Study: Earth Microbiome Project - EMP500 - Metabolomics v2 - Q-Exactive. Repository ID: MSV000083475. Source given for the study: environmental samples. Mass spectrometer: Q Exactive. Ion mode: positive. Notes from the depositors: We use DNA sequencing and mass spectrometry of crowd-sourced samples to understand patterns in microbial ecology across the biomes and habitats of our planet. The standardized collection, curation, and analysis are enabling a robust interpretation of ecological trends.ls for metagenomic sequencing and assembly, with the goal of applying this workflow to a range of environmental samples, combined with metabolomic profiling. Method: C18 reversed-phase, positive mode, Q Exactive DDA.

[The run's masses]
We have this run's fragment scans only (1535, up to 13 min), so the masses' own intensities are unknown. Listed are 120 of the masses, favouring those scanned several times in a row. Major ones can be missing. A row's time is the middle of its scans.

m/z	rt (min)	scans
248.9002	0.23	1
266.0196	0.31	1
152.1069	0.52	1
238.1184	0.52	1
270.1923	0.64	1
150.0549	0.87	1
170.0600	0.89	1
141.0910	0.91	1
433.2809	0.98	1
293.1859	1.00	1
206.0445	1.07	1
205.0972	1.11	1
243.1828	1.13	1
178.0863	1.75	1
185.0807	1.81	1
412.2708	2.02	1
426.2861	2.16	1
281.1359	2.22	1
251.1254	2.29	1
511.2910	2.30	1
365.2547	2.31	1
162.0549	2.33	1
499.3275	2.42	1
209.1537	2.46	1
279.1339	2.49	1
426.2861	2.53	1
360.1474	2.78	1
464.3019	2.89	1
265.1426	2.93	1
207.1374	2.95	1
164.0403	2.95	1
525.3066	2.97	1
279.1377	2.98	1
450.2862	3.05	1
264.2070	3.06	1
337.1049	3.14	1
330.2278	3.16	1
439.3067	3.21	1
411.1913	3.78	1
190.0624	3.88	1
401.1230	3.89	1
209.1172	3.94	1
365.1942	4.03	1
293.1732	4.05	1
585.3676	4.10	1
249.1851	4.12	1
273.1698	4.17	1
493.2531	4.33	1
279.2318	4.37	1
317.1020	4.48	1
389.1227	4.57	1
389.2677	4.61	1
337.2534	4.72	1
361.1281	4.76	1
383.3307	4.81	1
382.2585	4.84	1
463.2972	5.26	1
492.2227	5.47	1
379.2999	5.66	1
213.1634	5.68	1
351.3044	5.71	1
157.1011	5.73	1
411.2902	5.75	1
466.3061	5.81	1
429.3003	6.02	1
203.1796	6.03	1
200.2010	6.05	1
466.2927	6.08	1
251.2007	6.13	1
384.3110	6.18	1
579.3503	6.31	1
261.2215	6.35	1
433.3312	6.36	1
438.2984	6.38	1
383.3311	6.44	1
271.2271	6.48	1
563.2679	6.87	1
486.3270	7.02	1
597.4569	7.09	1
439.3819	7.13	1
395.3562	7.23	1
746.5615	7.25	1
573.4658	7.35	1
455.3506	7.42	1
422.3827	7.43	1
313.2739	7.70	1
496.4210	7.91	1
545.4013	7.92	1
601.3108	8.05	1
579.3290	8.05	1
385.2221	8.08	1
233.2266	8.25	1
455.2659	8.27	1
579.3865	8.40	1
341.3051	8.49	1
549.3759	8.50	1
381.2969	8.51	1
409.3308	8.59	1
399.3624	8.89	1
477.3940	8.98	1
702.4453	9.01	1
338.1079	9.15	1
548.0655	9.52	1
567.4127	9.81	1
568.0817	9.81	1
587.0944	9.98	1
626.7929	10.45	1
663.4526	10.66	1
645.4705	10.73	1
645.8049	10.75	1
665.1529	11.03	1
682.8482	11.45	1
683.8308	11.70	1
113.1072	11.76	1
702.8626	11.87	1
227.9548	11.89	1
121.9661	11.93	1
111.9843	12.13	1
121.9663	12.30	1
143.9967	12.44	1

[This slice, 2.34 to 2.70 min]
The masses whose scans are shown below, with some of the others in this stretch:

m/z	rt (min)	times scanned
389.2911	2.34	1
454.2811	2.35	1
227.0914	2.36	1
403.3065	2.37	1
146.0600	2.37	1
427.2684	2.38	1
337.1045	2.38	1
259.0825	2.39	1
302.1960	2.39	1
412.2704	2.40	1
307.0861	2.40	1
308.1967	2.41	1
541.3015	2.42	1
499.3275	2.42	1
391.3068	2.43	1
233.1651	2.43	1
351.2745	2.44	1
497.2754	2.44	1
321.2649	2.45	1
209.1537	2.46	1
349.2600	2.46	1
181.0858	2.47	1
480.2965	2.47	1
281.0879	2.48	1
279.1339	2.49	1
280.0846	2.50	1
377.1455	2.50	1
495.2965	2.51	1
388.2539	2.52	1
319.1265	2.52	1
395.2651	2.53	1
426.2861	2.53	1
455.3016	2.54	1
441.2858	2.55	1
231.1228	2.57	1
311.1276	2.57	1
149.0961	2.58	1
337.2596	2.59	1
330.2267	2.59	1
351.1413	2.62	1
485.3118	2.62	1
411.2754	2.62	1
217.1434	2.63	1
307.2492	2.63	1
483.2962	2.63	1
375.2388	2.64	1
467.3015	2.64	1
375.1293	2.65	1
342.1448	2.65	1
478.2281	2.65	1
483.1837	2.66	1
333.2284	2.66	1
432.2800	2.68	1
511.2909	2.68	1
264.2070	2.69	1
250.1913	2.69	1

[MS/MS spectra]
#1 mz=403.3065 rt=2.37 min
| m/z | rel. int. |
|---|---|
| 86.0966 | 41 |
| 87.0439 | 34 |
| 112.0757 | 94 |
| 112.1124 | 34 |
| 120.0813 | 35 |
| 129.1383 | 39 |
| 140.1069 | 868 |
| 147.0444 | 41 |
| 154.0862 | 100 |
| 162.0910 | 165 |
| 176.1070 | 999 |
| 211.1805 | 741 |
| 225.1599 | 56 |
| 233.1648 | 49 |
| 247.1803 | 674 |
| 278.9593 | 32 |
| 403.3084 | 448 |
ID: Tentative formulas, best first: C23H39N4O2+ 0.82. Top candidate: [M+H]+ of C23H38N4O2. Under C23H39N4O2+: assigned product ions: 247.1803 C15H23N2O+, 233.1648 C14H21N2O+, 225.1599 C12H21N2O2+, 211.1805 C12H23N2O+, 176.1070 C11H14NO+, 162.0910 C10H12NO+, 154.0862 C8H12NO2+, 147.0444 C9H7O2+, 140.1069 C8H14NO+, 112.0757 C6H10NO+, 86.0966 C5H12N+.

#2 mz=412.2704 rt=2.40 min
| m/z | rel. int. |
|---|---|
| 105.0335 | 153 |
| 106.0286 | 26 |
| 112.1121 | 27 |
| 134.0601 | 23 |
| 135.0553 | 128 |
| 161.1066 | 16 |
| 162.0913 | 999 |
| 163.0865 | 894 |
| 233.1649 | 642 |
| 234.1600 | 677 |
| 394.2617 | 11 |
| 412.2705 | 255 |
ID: Likely formula C23H33N5O2 ([M+H]+, ion C23H34N5O2+). (p = 0.99). Likely class: Pyridines and derivatives.
Peak formulas, by exact mass:
105.0335: C7H5O+
135.0553: C7H7N2O+
162.0913: C10H12NO+
163.0865: C9H11N2O+
233.1649: C14H21N2O+
234.1600: C13H20N3O+
412.2705: C23H34N5O2+ (precursor)

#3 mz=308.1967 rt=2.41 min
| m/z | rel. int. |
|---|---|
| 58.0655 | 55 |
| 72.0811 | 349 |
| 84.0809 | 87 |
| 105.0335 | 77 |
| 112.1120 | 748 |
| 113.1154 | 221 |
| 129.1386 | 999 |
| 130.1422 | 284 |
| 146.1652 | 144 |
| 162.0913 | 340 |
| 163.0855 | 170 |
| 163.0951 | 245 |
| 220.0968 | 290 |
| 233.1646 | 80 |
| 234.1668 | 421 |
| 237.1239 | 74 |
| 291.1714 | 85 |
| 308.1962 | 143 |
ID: Likely formula C16H25N3O3 ([M+H]+, ion C16H26N3O3+). (p = 0.92).
Peak formulas, by exact mass:
58.0655: C3H8N+
72.0811: C4H10N+
84.0809: C5H10N+
105.0335: C7H5O+
112.1120: C7H14N+
129.1386: C7H17N2+
146.1652: C7H20N3+
162.0913: C10H12NO+
220.0968: C12H14NO3+ (loss of C4H12N2)
233.1646: C14H21N2O+ (loss of C2H5NO2)
237.1239: C12H17N2O3+ (loss of C4H9N)
308.1962: C16H26N3O3+ (precursor)

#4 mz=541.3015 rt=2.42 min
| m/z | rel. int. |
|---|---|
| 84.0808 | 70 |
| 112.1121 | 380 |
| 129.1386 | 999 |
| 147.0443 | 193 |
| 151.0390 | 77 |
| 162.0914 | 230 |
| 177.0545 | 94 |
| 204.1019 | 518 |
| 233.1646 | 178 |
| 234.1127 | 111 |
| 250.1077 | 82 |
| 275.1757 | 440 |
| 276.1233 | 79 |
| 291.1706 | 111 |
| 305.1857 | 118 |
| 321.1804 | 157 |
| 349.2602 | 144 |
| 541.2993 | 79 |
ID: Likely formula C29H40N4O6 ([M+H]+, ion C29H41N4O6+). (p = 0.74).
Peak formulas, by exact mass:
84.0808: C5H10N+
112.1121: C7H14N+
129.1386: C7H17N2+
147.0443: C9H7O2+
151.0390: C8H7O3+
162.0914: C10H12NO+
177.0545: C10H9O3+
204.1019: C12H14NO2+
233.1646: C14H21N2O+
234.1127: C13H16NO3+
250.1077: C13H16NO4+
275.1757: C16H23N2O2+
276.1233: C15H18NO4+
291.1706: C16H23N2O3+
305.1857: C17H25N2O3+
321.1804: C17H25N2O4+
349.2602: C19H33N4O2+
541.2993: C29H41N4O6+ (precursor)
Chance of each structure for C29H40N4O6 [M+H]+:
COc1cc(C=CC(=O)N(CCCNCCCCNCCCN)C(=O)C=Cc2ccc(O)c(O)c2)ccc1O 15%
something else 85%

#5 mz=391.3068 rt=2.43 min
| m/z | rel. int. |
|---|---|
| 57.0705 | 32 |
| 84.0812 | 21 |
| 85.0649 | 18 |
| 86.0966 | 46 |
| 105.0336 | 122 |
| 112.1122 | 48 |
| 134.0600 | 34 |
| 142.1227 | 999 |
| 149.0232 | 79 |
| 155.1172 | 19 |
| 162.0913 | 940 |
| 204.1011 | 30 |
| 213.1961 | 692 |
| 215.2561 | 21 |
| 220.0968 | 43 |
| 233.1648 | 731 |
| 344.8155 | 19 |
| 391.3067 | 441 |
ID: Tentative formulas, best first: C22H39N4O2+ 0.77. Top candidate: [M+H]+ of C22H38N4O2. Under C22H39N4O2+: assigned ions: 233.1648 C14H21N2O+, 213.1961 C12H25N2O+, 162.0913 C10H12NO+, 142.1227 C8H16NO+, 112.1122 C7H14N+, 105.0336 C7H5O+, 86.0966 C5H12N+.

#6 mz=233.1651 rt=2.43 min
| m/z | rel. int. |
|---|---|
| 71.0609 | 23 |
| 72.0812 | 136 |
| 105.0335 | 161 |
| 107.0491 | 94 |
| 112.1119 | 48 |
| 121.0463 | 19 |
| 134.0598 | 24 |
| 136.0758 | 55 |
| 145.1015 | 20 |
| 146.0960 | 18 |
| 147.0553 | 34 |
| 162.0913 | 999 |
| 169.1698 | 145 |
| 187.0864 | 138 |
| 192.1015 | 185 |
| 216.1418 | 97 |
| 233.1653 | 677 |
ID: Ion formula C14H21N2O+; adduct and structure open. (p = 0.99). Likely class: Benzene and substituted derivatives.
Peak formulas, by exact mass:
72.0812: C4H10N+
105.0335: C7H5O+
107.0491: C7H7O+
112.1119: C7H14N+
136.0758: C8H10NO+ (loss of C6H11N)
162.0913: C10H12NO+ (loss of C4H9N)
233.1653: C14H21N2O+ (precursor)

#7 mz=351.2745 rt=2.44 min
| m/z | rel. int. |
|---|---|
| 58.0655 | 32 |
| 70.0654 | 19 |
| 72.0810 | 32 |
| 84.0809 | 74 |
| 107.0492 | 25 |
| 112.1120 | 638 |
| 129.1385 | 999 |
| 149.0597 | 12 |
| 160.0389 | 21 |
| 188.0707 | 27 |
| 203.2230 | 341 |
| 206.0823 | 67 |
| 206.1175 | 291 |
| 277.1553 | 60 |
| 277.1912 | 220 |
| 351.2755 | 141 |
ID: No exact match. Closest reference: FA 8:2;O amide of spermine ([M+H-H2O]+ 323.2805), shifted by +27.9949 (+CO). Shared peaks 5, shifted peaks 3. Ion formula C19H35N4O2+. Treat the relationship as a lead only.
Peak formulas, by exact mass:
58.0655: C3H8N+
72.0810: C4H10N+
84.0809: C5H10N+
112.1120: C7H14N+
129.1385: C7H17N2+
149.0597: C9H9O2+
206.1175: C12H16NO2+
277.1912: C16H25N2O2+ (loss of C3H10N2)
351.2755: C19H35N4O2+ (precursor)

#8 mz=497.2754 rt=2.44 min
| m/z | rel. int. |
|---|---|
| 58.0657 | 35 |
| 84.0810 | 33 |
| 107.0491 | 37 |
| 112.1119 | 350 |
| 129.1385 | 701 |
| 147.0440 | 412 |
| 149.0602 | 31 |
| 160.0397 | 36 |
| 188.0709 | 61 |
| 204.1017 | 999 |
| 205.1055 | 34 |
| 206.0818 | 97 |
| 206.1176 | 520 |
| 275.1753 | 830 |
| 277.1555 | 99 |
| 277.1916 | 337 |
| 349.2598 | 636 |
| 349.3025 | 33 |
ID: Ion formula probably C27H37N4O5+. Another ion of the same compound would help confirm this. (p = 0.57).
Peak formulas, by exact mass:
112.1119: C7H14N+
129.1385: C7H17N2+
147.0440: C9H7O2+
188.0709: C11H10NO2+
204.1017: C12H14NO2+
206.0818: C11H12NO3+
206.1176: C12H16NO2+
275.1753: C16H23N2O2+
277.1555: C15H21N2O3+
277.1916: C16H25N2O2+
349.2598: C19H33N4O2+

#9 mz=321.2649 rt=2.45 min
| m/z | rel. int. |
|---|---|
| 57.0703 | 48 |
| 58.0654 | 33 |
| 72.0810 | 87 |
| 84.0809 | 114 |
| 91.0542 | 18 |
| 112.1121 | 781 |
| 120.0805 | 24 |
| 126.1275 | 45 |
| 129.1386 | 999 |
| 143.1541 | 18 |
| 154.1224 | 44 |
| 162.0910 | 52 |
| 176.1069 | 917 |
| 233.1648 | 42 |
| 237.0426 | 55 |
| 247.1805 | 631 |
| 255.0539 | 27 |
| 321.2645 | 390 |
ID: [M+H]+ of C18H32N4O; best candidate, uncertain: NCCCNCCCCNCCCNC(=O)Cc1ccccc1. (p = 0.70). Likely class: Benzene and substituted derivatives.
Peak formulas, by exact mass:
57.0703: C4H9+
72.0810: C4H10N+
84.0809: C5H10N+
112.1121: C7H14N+
126.1275: C8H16N+
129.1386: C7H17N2+
154.1224: C9H16NO+
162.0910: C10H12NO+
176.1069: C11H14NO+
233.1648: C14H21N2O+ (loss of C4H12N2)
247.1805: C15H23N2O+ (loss of C3H10N2)
321.2645: C18H33N4O+ (precursor)
Chance of each structure for C18H32N4O [M+H]+:
NCCCNCCCCNCCCNC(=O)Cc1ccccc1 70%
something else 30%

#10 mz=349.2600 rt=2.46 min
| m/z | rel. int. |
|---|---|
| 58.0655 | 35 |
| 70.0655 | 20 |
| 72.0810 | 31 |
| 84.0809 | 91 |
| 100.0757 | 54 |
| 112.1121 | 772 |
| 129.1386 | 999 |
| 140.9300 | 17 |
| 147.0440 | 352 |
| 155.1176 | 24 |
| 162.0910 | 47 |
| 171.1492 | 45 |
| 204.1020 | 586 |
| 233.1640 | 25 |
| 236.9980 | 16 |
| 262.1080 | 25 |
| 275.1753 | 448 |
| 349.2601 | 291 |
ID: Likely formula C19H32N4O2 ([M+H]+, ion C19H33N4O2+). (p = 0.98).
Peak formulas, by exact mass:
84.0809: C5H10N+
100.0757: C5H10NO+
112.1121: C7H14N+
129.1386: C7H17N2+
147.0440: C9H7O2+
162.0910: C10H12NO+
171.1492: C9H19N2O+
204.1020: C12H14NO2+
275.1753: C16H23N2O2+ (loss of C3H10N2)
349.2601: C19H33N4O2+ (precursor)
Chance of each structure for C19H32N4O2 [M+H]+:
NCCCNCCCCNCCCNC(=O)C=Cc1ccc(O)cc1 (in silico) 19%
NCCCNCCCCNCCCNC(=O)C=Cc1cccc(O)c1 13%
something else 68%

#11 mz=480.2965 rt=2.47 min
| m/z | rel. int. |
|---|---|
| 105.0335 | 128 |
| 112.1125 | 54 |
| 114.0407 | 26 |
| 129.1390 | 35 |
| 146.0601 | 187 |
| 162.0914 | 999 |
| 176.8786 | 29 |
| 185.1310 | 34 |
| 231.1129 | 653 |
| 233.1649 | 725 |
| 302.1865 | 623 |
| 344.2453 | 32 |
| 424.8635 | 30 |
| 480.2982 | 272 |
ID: Likely formula C27H37N5O3 ([M+H]+, ion C27H38N5O3+). (p = 0.70).
Peak formulas, by exact mass:
105.0335: C7H5O+
112.1125: C7H14N+
146.0601: C9H8NO+
162.0914: C10H12NO+
231.1129: C13H15N2O2+
233.1649: C14H21N2O+
302.1865: C17H24N3O2+
480.2982: C27H38N5O3+ (precursor)
Chance of each structure for C27H37N5O3 [M+H]+:
O=C(Cc1c[nH]c2ccc(O)cc12)NCCCNCCCCNCCCNC(=O)c1ccccc1 (in silico) 13%
something else 87%

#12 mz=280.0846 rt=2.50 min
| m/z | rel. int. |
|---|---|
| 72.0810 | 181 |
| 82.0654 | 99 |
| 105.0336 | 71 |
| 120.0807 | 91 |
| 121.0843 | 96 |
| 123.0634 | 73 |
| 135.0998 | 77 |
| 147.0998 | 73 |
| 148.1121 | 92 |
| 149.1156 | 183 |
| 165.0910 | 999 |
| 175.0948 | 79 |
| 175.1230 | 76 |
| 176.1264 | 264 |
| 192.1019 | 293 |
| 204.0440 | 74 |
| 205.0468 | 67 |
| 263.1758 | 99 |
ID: Fragments with one fitting formula: 165.0910 C10H13O2+, 148.1121 C10H14N+, 120.0807 C8H10N+, 82.0654 C5H8N+, 72.0810 C4H10N+. Tentative formulas, best first: C13H15ClN3O2+ 0.50.

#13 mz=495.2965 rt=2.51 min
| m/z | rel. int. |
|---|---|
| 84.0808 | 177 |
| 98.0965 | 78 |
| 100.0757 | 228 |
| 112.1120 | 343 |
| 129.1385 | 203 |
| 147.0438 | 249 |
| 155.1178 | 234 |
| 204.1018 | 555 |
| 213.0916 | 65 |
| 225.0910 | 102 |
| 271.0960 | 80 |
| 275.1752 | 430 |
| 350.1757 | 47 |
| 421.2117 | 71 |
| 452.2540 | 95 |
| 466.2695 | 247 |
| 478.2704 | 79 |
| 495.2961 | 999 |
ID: Likely formula C28H38N4O4 ([M+H]+, ion C28H39N4O4+). (p = 0.98).
Peak formulas, by exact mass:
84.0808: C5H10N+
98.0965: C6H12N+
100.0757: C5H10NO+
112.1120: C7H14N+
129.1385: C7H17N2+
147.0438: C9H7O2+
155.1178: C8H15N2O+
204.1018: C12H14NO2+
213.0916: C14H13O2+
225.0910: C15H13O2+
271.0960: C16H15O4+
275.1752: C16H23N2O2+
350.1757: C22H24NO3+
421.2117: C25H29N2O4+ (loss of C3H10N2)
452.2540: C26H34N3O4+ (loss of C2H5N)
466.2695: C27H36N3O4+ (loss of CH3N)
478.2704: C28H36N3O4+ (loss of NH3)
495.2961: C28H39N4O4+ (precursor)
Chance of each structure for C28H38N4O4 [M+H]+:
O=C1CC(c2ccc(O)cc2)NCCCNCCCCN(C(=O)C=Cc2ccc(O)cc2)CCCN1 36%
O=C1CC2NCCCNCCCCN(CCCN1)C(=O)CCc1ccc(O)c(c1)Oc1ccc2cc1 (in silico) 7%
something else 57%

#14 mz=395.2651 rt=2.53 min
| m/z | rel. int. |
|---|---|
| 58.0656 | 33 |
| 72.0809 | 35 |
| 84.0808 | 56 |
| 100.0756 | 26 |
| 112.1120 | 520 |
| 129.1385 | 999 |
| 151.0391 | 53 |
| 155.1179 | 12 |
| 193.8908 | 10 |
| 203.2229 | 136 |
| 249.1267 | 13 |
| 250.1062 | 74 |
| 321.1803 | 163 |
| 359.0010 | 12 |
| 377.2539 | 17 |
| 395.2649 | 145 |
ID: Ion formula probably C20H35N4O4+. (p = 0.76).
Peak formulas, by exact mass:
84.0808: C5H10N+
112.1120: C7H14N+
129.1385: C7H17N2+
151.0391: C8H7O3+
203.2229: C10H27N4+
321.1803: C17H25N2O4+ (loss of C3H10N2)
395.2649: C20H35N4O4+ (precursor)

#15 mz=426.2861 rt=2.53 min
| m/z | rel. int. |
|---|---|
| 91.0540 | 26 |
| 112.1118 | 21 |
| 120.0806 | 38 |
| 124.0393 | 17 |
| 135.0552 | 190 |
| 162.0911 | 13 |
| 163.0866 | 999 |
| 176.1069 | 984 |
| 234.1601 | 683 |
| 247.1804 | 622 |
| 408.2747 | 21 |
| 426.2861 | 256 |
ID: Likely formula C24H35N5O2 ([M+H]+, ion C24H36N5O2+). (p = 0.96).
Peak formulas, by exact mass:
135.0552: C7H7N2O+
163.0866: C9H11N2O+
176.1069: C11H14NO+
234.1601: C13H20N3O+
247.1804: C15H23N2O+
426.2861: C24H36N5O2+ (precursor)
Chance of each structure for C24H35N5O2 [M+H]+:
O=C(Cc1ccccc1)NCCCNCCCCNCCCNC(=O)c1ccccn1 (in silico) 11%
something else 89%

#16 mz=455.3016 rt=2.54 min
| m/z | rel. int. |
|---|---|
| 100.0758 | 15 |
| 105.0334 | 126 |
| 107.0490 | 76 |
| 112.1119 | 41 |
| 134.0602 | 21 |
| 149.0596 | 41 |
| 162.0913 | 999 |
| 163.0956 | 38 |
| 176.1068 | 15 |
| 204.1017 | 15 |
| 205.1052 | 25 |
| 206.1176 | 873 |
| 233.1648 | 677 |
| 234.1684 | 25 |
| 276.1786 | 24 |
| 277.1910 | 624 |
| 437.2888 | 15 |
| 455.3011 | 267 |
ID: Ion formula probably C26H39N4O3+. (p = 0.68).
Peak formulas, by exact mass:
105.0334: C7H5O+
107.0490: C7H7O+
112.1119: C7H14N+
149.0596: C9H9O2+
162.0913: C10H12NO+
206.1176: C12H16NO2+
233.1648: C14H21N2O+
277.1910: C16H25N2O2+
455.3011: C26H39N4O3+ (precursor)

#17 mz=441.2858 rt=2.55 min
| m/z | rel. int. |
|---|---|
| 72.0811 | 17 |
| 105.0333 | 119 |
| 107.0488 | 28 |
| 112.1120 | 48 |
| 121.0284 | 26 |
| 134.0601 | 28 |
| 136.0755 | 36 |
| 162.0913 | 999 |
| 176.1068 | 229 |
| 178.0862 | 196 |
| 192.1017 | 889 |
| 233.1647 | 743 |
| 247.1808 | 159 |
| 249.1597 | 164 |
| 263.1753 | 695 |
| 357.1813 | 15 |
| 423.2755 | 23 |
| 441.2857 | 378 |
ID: Likely formula C25H36N4O3 ([M+H]+, ion C25H37N4O3+). (p = 0.92). Likely class: Benzene and substituted derivatives.
Peak formulas, by exact mass:
105.0333: C7H5O+
112.1120: C7H14N+
162.0913: C10H12NO+
176.1068: C11H14NO+
178.0862: C10H12NO2+
192.1017: C11H14NO2+
233.1647: C14H21N2O+
247.1808: C15H23N2O+
249.1597: C14H21N2O2+
263.1753: C15H23N2O2+
441.2857: C25H37N4O3+ (precursor)
Chance of each structure for C25H36N4O3 [M+H]+:
O=C(Cc1ccc(O)cc1)NCCCNCCCCNCCCNC(=O)c1ccccc1 (in silico) 11%
something else 89%

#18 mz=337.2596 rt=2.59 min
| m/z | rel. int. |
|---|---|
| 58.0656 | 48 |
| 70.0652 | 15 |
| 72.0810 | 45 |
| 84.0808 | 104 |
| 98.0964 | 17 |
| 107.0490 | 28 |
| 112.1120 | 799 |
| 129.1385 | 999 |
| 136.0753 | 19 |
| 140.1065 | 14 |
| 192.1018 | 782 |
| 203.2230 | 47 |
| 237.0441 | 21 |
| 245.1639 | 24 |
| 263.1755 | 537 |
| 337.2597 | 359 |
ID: Likely formula C18H32N4O2 ([M+H]+, ion C18H33N4O2+). (p = 0.98).
Peak formulas, by exact mass:
58.0656: C3H8N+
72.0810: C4H10N+
84.0808: C5H10N+
112.1120: C7H14N+
129.1385: C7H17N2+
192.1018: C11H14NO2+
203.2230: C10H27N4+
263.1755: C15H23N2O2+ (loss of C3H10N2)
337.2597: C18H33N4O2+ (precursor)
Chance of each structure for C18H32N4O2 [M+H]+:
NCCCNCCCCNCCCNC(=O)Cc1ccc(O)cc1 21%
NCCCNCCCCNCCCNC(=O)Cc1ccccc1O 11%
NCCCNCCCCNCCCNC(=O)Cc1cccc(O)c1 7%
something else 61%

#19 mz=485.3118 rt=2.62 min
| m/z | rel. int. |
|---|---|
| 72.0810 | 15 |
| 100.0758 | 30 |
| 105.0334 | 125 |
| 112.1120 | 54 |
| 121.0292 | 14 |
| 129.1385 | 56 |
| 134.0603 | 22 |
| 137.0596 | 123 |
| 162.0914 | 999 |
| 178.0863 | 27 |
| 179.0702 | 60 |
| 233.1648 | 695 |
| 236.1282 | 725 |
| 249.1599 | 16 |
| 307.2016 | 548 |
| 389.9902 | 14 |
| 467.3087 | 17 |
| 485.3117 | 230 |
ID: Fragments with one fitting formula: 129.1385 C7H17N2+, 112.1120 C7H14N+. Tentative formulas, best first: C27H41N4O4+ 0.32.

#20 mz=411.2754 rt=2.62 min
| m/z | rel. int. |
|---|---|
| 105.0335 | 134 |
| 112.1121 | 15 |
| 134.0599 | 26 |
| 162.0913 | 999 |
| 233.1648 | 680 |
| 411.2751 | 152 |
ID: Likely formula C24H34N4O2 ([M+H]+, ion C24H35N4O2+). (p = 0.98). Likely class: Benzene and substituted derivatives.
Peak formulas, by exact mass:
105.0335: C7H5O+
162.0913: C10H12NO+
233.1648: C14H21N2O+
411.2751: C24H35N4O2+ (precursor)

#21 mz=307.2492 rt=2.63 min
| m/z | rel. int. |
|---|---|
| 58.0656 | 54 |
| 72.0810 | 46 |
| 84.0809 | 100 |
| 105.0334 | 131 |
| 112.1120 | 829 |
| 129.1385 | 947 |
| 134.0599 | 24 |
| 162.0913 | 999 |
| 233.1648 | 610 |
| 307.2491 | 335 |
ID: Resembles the [M+H-H2O]+ spectrum of FA 8:2;O amide of spermine (m/z 323.2805); the precursor differs by -CH4. (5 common, 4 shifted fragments) That gives C17H31N4O+.
Peak formulas, by exact mass:
58.0656: C3H8N+
72.0810: C4H10N+
84.0809: C5H10N+
105.0334: C7H5O+
112.1120: C7H14N+
129.1385: C7H17N2+
134.0599: C8H8NO+
162.0913: C10H12NO+
233.1648: C14H21N2O+ (loss of C3H10N2)
307.2491: C17H31N4O+ (precursor)

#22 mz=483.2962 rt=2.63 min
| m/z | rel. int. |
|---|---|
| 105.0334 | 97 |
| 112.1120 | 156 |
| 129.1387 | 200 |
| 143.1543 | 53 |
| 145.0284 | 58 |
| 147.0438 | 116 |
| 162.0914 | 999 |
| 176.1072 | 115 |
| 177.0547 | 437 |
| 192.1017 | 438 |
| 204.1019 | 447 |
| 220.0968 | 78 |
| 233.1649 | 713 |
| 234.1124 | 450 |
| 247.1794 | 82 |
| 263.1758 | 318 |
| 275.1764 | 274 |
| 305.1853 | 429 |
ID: Ion formula probably C27H39N4O4+. Another ion of the same compound would help confirm this. (p = 0.54).
Peak formulas, by exact mass:
105.0334: C7H5O+
112.1120: C7H14N+
129.1387: C7H17N2+
143.1543: C8H19N2+
145.0284: C9H5O2+
147.0438: C9H7O2+
162.0914: C10H12NO+
176.1072: C11H14NO+
177.0547: C10H9O3+
192.1017: C11H14NO2+
204.1019: C12H14NO2+
220.0968: C12H14NO3+
233.1649: C14H21N2O+
234.1124: C13H16NO3+
263.1758: C15H23N2O2+
305.1853: C17H25N2O3+

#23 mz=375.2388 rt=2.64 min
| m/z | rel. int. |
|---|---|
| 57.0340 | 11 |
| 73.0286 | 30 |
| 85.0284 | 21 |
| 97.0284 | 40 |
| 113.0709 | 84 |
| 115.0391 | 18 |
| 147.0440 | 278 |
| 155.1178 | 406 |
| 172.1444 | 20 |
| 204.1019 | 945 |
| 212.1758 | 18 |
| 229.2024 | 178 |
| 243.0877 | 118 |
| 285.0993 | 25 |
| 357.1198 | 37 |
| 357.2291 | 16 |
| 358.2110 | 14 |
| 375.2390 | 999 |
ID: Ion formula probably C20H31N4O3+. (p = 0.60).
Peak formulas, by exact mass:
97.0284: C5H5O2+
113.0709: C5H9N2O+
147.0440: C9H7O2+
155.1178: C8H15N2O+
204.1019: C12H14NO2+
229.2024: C11H25N4O+
375.2390: C20H31N4O3+ (precursor)

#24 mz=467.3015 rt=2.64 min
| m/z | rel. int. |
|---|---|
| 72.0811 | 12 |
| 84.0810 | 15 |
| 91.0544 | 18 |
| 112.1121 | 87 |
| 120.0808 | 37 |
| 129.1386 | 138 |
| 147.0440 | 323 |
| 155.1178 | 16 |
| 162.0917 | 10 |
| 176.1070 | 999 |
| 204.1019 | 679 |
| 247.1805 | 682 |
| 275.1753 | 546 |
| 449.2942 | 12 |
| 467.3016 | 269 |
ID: Ion formula probably C27H39N4O3+. (p = 0.56).
Peak formulas, by exact mass:
112.1121: C7H14N+
129.1386: C7H17N2+
147.0440: C9H7O2+
176.1070: C11H14NO+
204.1019: C12H14NO2+
247.1805: C15H23N2O+
275.1753: C16H23N2O2+
467.3016: C27H39N4O3+ (precursor)

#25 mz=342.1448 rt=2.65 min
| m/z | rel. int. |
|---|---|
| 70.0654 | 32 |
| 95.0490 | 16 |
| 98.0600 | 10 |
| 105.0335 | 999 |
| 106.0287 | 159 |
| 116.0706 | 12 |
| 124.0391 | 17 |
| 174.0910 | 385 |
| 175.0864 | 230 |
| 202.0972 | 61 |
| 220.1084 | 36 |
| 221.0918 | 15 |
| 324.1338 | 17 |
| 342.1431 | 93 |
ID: Likely formula C18H19N3O4 ([M+H]+, ion C18H20N3O4+). (p = 0.99). Likely class: Carboxylic acids and derivatives.
Peak formulas, by exact mass:
105.0335: C7H5O+
106.0287: C6H4NO+
174.0910: C11H12NO+
175.0864: C10H11N2O+
202.0972: C11H12N3O+
342.1431: C18H20N3O4+ (precursor)
Chance of each structure for C18H19N3O4 [M+H]+:
O=C(NCCCC(NC(=O)c1cccnc1)C(=O)O)c1ccccc1 (in silico) 14%
O=C(NCCCC(NC(=O)c1ccccc1)C(=O)O)c1cccnc1 (in silico) 11%
something else 75%

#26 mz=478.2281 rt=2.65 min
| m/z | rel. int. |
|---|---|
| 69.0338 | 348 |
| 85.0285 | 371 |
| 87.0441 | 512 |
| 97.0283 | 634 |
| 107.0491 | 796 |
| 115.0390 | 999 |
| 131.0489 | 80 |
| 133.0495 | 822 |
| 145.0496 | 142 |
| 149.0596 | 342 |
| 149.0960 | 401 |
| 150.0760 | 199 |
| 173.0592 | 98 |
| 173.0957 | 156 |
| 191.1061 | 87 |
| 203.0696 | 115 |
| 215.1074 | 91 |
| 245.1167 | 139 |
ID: Level 2: C21H32O11 | [M+NH4]+ | c1(O)ccc(CCC(C)OC2OC(COC3OCC(O)(CO)C3O)C(O)C(O)C2O)cc1 Regioisomers cannot be ruled out by MS2. Class: Lipids and lipid-like molecules / Fatty Acyls.
Peak formulas, by exact mass:
69.0338: C4H5O+
85.0285: C4H5O2+
87.0441: C4H7O2+
97.0283: C5H5O2+
107.0491: C7H7O+
115.0390: C5H7O3+
131.0489: C9H7O+
133.0495: C5H9O4+
145.0496: C6H9O4+
149.0596: C9H9O2+
149.0960: C10H13O+
150.0760: C5H12NO4+
173.0592: C11H9O2+
173.0957: C12H13O+
191.1061: C12H15O2+
203.0696: C12H11O3+
215.1074: C14H15O2+
245.1167: C15H17O3+

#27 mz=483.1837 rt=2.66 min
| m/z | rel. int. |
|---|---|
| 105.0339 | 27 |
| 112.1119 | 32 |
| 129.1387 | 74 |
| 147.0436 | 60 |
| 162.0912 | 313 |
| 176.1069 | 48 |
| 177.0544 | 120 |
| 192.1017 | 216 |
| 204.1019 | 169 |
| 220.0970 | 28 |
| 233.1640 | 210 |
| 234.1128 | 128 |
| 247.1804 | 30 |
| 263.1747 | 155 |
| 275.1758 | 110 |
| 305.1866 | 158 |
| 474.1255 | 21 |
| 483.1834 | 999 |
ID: Comes out with scan 26, and the two masses fit one molecule, C21H32O11, as [M+NH4]+ there and [M+Na]+ here. So this ion is probably C21H32NaO11+.

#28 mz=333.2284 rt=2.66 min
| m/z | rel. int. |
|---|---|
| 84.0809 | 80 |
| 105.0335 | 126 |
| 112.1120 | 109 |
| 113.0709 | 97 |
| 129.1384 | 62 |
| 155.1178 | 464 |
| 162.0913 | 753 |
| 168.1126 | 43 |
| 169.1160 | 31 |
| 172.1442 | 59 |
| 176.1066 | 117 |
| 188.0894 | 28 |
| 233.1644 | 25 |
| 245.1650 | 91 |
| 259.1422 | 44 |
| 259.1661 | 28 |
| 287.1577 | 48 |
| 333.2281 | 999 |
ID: Ion formula probably C18H29N4O2+. Another ion of the same compound would help confirm this. (p = 0.62).
Peak formulas, by exact mass:
84.0809: C5H10N+
105.0335: C7H5O+
112.1120: C7H14N+
113.0709: C5H9N2O+
129.1384: C7H17N2+
155.1178: C8H15N2O+
162.0913: C10H12NO+
168.1126: C8H14N3O+
172.1442: C8H18N3O+
176.1066: C11H14NO+
245.1650: C15H21N2O+ (loss of C3H8N2O)
333.2281: C18H29N4O2+ (precursor)

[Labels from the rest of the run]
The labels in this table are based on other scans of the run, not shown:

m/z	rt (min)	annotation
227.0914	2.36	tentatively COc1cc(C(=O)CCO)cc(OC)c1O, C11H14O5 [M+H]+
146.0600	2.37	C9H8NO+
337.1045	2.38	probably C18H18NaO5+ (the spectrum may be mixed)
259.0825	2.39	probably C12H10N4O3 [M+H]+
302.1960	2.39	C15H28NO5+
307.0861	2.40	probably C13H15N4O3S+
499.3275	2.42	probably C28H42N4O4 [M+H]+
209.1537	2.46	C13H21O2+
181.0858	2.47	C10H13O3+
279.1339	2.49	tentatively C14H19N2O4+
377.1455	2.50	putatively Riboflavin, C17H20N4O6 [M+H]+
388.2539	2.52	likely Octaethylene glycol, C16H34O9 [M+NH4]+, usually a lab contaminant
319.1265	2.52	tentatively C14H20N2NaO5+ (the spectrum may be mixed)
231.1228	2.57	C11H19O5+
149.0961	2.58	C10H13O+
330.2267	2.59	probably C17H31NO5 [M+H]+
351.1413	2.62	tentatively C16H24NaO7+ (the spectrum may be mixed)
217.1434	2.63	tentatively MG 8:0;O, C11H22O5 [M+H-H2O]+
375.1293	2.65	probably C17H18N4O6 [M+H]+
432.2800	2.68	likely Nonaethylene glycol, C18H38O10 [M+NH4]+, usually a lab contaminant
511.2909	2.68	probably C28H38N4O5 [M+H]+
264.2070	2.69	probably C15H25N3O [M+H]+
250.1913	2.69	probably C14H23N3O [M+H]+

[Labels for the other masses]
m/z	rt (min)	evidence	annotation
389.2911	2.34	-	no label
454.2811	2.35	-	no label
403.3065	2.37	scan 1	no label
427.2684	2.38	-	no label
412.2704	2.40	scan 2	probably C23H33N5O2 [M+H]+
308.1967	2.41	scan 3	probably C16H25N3O3 [M+H]+
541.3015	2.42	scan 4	probably C29H40N4O6 [M+H]+
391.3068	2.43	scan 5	no label
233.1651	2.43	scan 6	C14H21N2O+
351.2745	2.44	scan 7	C19H35N4O2+
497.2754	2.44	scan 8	tentatively C27H37N4O5+
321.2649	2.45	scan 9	tentatively NCCCNCCCCNCCCNC(=O)Cc1ccccc1, C18H32N4O [M+H]+
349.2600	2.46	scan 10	probably C19H32N4O2 [M+H]+
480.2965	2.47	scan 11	probably C27H37N5O3 [M+H]+
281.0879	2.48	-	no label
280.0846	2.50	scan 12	no label
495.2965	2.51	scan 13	probably C28H38N4O4 [M+H]+
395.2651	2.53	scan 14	tentatively C20H35N4O4+
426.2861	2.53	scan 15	probably C24H35N5O2 [M+H]+
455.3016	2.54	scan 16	tentatively C26H39N4O3+
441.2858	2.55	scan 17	probably C25H36N4O3 [M+H]+
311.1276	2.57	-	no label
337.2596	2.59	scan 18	probably C18H32N4O2 [M+H]+
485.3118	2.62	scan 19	no label
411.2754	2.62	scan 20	probably C24H34N4O2 [M+H]+
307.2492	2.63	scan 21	C17H31N4O+
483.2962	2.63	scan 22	tentatively C27H39N4O4+
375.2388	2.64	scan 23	tentatively C20H31N4O3+
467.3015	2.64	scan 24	tentatively C27H39N4O3+
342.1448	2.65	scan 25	probably C18H19N3O4 [M+H]+
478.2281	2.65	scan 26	putatively CC(CCc1ccc(O)cc1)OC1OC(COC2OCC(O)(CO)C2O)C(O)C(O)C1O or an isomer, C21H32O11 [M+NH4]+
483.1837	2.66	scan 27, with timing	probably [M+Na]+ of the molecule that gives 478.2281 (C21H32O11)
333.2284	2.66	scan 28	tentatively C18H29N4O2+

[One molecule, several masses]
- At 2.65 min, 2 masses probably come from one molecule, putatively CC(CCc1ccc(O)cc1)OC1OC(COC2OCC(O)(CO)C2O)C(O)C(O)C1O or an isomer (C21H32O11): 478.2281 [M+NH4]+ and 483.1837 [M+Na]+.